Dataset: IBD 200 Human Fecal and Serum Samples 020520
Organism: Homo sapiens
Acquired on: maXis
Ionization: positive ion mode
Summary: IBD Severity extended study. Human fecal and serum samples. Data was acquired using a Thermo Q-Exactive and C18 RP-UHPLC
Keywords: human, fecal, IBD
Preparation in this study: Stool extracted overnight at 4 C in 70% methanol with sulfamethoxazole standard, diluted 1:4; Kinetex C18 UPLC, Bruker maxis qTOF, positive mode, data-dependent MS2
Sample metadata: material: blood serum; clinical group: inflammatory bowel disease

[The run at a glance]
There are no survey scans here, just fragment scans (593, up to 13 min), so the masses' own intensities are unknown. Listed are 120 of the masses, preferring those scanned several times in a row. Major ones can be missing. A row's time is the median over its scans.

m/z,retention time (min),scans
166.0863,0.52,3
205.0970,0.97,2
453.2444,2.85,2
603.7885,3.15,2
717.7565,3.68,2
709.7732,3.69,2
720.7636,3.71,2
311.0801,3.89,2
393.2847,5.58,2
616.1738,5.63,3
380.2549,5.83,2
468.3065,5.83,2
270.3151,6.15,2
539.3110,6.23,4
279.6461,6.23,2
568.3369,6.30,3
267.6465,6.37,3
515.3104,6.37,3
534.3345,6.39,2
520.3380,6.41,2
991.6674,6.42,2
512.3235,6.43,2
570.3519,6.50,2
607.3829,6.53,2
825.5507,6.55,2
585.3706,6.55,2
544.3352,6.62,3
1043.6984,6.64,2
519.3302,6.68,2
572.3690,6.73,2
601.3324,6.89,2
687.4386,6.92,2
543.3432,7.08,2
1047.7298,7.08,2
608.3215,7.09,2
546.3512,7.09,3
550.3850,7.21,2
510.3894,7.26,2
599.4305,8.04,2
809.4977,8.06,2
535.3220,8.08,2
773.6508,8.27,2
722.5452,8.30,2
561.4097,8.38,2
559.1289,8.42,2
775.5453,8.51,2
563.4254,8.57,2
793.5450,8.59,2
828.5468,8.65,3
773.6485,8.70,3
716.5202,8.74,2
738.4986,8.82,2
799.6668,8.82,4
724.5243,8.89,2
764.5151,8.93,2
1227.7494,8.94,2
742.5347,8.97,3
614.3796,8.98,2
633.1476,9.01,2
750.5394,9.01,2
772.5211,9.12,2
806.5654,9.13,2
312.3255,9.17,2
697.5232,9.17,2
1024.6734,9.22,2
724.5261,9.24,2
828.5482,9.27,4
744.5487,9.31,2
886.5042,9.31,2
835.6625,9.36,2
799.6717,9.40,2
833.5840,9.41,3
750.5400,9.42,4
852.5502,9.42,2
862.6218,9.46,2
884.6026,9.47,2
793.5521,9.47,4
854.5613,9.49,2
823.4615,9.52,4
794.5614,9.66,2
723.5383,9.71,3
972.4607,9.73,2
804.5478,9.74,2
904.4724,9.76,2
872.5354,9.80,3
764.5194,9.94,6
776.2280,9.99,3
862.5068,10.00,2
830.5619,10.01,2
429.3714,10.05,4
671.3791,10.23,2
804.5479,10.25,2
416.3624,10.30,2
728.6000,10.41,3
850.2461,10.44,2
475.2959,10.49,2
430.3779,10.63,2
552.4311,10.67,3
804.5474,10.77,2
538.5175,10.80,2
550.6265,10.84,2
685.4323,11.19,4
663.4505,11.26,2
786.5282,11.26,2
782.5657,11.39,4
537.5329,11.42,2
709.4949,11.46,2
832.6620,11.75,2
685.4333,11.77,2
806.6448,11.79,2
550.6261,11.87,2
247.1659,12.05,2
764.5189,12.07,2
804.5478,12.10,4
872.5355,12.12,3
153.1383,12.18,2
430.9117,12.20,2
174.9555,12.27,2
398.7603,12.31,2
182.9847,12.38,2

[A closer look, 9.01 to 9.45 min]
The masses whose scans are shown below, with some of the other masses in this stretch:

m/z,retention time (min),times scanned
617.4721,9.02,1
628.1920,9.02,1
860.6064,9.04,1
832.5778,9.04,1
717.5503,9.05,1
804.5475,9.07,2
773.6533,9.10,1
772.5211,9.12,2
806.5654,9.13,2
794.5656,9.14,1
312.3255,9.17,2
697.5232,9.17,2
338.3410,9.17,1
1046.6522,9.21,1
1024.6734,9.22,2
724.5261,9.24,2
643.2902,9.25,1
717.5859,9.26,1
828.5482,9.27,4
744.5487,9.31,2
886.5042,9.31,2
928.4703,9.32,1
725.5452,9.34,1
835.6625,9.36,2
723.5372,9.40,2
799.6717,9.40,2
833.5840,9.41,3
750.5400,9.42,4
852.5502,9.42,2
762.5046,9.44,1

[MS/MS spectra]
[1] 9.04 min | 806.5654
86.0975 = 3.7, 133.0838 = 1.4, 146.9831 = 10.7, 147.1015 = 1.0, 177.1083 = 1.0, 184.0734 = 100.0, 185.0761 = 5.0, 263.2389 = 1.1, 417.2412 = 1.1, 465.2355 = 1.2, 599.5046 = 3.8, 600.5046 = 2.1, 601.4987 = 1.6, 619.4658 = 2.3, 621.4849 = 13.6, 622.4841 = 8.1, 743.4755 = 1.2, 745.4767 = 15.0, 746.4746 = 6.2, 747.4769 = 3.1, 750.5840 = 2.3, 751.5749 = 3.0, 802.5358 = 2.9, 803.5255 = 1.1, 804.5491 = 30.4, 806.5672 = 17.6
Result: Ion C46H81NO8P+, likely [M+H]+ of C46H80NO8P; structure open. This scan alone may not settle the call. (p = 0.86)

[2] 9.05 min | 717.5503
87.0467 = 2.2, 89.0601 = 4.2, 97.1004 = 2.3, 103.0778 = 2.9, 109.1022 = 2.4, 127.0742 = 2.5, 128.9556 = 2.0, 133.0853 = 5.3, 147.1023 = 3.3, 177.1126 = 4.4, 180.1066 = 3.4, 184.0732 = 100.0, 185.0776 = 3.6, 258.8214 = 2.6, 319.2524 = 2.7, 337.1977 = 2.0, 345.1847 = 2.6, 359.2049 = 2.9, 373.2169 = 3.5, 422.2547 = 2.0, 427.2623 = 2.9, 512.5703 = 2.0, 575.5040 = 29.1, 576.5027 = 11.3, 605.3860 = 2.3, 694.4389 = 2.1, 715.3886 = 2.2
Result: Best ion formula, uncertain: C39H78N2O7P+.

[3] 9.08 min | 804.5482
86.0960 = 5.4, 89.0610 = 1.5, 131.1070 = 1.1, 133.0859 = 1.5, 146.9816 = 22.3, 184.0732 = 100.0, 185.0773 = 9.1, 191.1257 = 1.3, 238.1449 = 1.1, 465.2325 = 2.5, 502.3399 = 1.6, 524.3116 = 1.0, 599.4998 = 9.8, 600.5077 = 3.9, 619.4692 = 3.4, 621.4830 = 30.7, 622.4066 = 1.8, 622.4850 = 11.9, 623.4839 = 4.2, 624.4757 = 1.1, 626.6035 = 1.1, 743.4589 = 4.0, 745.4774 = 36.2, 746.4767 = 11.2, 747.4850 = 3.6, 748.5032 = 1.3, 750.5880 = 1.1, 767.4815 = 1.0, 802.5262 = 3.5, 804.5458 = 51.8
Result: Losses from the precursor: C3H9N to 745.4774. Fragments with one fitting formula: 86.0960 C5H12N+.

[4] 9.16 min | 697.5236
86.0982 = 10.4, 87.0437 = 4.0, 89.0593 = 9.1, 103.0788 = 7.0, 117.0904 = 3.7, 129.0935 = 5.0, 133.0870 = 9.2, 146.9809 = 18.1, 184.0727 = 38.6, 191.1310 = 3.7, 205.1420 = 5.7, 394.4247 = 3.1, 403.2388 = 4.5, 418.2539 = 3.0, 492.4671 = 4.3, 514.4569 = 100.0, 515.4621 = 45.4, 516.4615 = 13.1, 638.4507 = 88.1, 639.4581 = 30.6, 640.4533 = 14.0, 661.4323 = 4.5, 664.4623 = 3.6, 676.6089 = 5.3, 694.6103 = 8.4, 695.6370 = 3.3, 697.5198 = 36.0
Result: The ion is C37H75N2NaO6P+. This scan alone may not settle the call.

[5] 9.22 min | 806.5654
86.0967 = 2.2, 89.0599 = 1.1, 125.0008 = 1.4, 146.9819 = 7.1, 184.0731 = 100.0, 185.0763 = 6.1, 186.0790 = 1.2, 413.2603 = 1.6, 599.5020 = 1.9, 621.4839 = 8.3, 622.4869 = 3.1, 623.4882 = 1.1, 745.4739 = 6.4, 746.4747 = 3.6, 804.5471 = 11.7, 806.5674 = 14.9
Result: Ion C46H81NO8P+, likely [M+H]+ of C46H80NO8P; structure open. (p = 0.88) Likely class: Glycerophospholipids. This scan alone may not settle the call.

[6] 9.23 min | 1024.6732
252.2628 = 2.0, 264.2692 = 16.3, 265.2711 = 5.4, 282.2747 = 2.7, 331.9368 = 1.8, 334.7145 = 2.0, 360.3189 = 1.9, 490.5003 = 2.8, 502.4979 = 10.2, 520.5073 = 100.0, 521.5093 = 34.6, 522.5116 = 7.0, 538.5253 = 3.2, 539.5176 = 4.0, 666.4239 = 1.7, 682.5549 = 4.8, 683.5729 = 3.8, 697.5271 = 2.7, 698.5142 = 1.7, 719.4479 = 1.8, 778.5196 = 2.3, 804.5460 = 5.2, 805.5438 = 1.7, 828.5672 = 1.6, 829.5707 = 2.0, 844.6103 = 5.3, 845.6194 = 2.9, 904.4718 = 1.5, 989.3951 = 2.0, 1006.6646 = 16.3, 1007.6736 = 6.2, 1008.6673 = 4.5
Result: The ion is C52H98NO18+. Much of the strong signal is not assigned to this ion.

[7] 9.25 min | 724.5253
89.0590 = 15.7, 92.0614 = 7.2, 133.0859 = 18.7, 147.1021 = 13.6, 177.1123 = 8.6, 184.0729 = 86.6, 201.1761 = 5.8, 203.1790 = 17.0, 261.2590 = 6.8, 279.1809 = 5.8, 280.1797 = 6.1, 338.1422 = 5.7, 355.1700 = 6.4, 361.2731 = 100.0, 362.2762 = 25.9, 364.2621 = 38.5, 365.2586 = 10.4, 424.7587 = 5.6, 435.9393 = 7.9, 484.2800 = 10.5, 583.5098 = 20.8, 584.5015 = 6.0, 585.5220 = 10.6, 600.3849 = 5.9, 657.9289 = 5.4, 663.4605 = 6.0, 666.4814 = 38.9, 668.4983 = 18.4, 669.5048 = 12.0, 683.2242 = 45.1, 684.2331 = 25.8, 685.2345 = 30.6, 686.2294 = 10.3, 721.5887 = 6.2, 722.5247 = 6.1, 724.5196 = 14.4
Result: Losses from the precursor: C2H8NO4P to 583.5098. Best ion formula, uncertain: C41H75NO7P+.

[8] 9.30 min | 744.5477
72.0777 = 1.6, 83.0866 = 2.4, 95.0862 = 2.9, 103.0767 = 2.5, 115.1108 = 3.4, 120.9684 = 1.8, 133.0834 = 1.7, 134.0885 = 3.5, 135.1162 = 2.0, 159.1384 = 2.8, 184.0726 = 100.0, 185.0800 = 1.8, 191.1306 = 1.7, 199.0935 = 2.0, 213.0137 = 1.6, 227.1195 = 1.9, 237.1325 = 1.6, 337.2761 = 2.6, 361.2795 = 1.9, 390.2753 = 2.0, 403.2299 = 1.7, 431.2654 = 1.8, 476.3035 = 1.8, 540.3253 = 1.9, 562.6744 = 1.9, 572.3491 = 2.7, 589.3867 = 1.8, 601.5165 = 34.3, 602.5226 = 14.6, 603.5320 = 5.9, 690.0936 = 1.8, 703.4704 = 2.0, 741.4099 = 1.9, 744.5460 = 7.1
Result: Level 4: C41H79NO8P+.

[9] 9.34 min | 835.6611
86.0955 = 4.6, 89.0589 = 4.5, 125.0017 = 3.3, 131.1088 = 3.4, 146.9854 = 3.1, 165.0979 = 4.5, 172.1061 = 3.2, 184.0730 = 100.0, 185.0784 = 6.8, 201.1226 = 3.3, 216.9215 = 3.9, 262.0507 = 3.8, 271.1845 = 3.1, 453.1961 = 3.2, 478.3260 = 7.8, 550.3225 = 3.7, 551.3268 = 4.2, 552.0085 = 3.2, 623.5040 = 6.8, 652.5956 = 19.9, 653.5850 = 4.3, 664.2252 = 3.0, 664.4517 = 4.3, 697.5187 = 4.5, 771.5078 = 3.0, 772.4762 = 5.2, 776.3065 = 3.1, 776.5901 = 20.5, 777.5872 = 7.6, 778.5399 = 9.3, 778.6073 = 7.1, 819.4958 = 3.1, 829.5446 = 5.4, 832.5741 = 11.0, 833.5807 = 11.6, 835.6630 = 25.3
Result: The ion is C47H93N2NaO6P+. This scan alone may not settle the call.

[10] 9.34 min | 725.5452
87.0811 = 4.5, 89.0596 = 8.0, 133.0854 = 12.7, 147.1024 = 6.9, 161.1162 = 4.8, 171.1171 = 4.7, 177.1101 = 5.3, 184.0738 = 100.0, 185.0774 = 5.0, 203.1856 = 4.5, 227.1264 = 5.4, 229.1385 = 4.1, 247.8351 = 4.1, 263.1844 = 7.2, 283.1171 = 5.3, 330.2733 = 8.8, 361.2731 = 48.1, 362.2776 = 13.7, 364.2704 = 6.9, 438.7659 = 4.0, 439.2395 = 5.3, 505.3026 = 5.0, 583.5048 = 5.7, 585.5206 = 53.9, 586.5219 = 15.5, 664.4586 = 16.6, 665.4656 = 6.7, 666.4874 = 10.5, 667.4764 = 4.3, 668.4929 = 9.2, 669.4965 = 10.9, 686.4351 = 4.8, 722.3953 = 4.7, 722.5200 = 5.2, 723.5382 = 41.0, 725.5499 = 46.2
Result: Best ion formula, uncertain: C39H77N2NaO6P+. What was isolated is the M+2 isotope of that ion. (p = 0.85)

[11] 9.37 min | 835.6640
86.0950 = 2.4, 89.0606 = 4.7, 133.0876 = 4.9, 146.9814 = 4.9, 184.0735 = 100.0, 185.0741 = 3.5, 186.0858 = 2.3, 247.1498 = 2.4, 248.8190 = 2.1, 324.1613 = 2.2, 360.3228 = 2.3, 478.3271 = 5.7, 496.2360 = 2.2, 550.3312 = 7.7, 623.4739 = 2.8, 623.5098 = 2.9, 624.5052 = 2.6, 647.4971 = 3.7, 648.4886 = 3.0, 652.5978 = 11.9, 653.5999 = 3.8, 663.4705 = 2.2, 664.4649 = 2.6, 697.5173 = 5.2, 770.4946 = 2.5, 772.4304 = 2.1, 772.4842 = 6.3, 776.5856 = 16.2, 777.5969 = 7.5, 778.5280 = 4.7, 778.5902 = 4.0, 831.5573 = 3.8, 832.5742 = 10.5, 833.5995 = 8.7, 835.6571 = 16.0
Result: The ion is C47H93N2NaO6P+. (p = 0.95)

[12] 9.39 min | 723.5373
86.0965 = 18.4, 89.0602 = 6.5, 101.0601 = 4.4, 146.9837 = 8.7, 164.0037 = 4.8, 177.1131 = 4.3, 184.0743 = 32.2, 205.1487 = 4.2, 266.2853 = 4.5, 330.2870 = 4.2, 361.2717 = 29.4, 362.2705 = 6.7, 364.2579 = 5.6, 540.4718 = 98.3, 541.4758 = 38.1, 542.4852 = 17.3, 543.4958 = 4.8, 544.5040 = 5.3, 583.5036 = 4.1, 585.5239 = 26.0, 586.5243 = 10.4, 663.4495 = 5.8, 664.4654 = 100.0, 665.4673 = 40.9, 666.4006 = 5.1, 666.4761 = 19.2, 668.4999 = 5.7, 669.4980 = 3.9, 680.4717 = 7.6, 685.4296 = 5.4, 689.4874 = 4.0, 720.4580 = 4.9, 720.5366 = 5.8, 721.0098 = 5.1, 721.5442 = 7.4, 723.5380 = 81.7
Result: Fragments with one fitting formula: 89.0602 C4H9O2+, 86.0965 C5H12N+.

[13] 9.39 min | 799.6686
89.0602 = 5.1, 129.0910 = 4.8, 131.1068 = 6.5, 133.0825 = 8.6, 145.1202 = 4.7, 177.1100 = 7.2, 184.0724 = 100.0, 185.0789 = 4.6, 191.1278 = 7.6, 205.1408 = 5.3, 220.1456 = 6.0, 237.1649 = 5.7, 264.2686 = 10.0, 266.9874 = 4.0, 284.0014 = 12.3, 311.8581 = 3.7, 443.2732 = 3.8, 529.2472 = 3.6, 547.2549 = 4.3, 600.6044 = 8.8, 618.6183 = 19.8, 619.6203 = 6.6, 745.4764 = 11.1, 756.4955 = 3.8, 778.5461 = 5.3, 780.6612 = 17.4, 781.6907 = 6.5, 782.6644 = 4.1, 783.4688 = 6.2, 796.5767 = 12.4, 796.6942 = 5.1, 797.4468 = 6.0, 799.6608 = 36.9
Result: Best ion formula, uncertain: C46H92N2O6P+.

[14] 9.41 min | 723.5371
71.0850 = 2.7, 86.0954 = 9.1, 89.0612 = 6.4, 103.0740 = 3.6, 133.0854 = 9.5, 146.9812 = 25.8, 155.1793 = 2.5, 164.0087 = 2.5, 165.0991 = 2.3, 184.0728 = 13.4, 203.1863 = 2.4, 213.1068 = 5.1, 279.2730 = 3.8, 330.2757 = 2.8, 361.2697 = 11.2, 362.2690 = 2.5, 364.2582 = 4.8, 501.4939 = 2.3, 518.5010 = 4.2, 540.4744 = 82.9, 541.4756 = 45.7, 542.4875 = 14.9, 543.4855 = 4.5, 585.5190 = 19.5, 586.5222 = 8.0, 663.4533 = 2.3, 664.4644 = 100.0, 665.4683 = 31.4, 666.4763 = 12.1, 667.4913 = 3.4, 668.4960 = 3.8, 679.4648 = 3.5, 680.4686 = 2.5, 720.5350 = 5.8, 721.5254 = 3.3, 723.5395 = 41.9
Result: The ion is C39H77N2NaO6P+. (p = 0.99)

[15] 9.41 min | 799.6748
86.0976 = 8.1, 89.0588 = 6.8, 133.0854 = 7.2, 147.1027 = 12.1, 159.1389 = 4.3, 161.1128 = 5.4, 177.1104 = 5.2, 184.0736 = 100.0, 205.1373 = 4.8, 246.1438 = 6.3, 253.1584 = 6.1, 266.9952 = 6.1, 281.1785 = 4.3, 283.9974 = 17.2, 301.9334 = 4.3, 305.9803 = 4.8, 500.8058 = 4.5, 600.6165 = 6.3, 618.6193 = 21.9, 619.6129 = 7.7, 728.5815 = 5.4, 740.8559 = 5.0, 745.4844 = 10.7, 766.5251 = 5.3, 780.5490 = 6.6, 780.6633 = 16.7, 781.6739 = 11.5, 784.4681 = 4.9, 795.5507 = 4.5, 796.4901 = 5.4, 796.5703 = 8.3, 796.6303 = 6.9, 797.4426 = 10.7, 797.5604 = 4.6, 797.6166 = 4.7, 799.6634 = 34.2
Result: Fragments with one fitting formula: 147.1027 C7H15O3+, 86.0976 C5H12N+.

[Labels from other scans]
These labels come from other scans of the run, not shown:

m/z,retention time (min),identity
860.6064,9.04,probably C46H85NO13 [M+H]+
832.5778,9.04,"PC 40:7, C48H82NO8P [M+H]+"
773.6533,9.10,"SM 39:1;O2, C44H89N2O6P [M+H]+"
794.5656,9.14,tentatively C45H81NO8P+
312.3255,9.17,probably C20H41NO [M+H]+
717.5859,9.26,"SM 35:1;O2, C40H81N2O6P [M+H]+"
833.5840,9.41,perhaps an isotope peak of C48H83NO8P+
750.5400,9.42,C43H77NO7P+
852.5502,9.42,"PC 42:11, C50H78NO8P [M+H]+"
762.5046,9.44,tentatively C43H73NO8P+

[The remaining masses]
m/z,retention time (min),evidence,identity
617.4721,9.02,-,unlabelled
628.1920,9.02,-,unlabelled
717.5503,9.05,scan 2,tentatively C39H78N2O7P+
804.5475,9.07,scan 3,unlabelled
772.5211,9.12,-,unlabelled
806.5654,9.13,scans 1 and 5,probably C46H80NO8P [M+H]+
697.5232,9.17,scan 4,probably C37H75N2NaO6P+
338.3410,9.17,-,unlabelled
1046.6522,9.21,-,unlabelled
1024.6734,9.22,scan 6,probably C52H98NO18+ (the spectrum may be mixed)
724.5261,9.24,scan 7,tentatively C41H75NO7P+
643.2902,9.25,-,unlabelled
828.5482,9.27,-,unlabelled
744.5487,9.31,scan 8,C41H79NO8P+
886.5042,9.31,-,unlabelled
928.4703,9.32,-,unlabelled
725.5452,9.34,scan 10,perhaps an isotope peak of C39H77N2NaO6P+
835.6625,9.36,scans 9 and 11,probably C47H93N2NaO6P+
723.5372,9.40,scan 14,C39H77N2NaO6P+
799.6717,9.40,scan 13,tentatively C46H92N2O6P+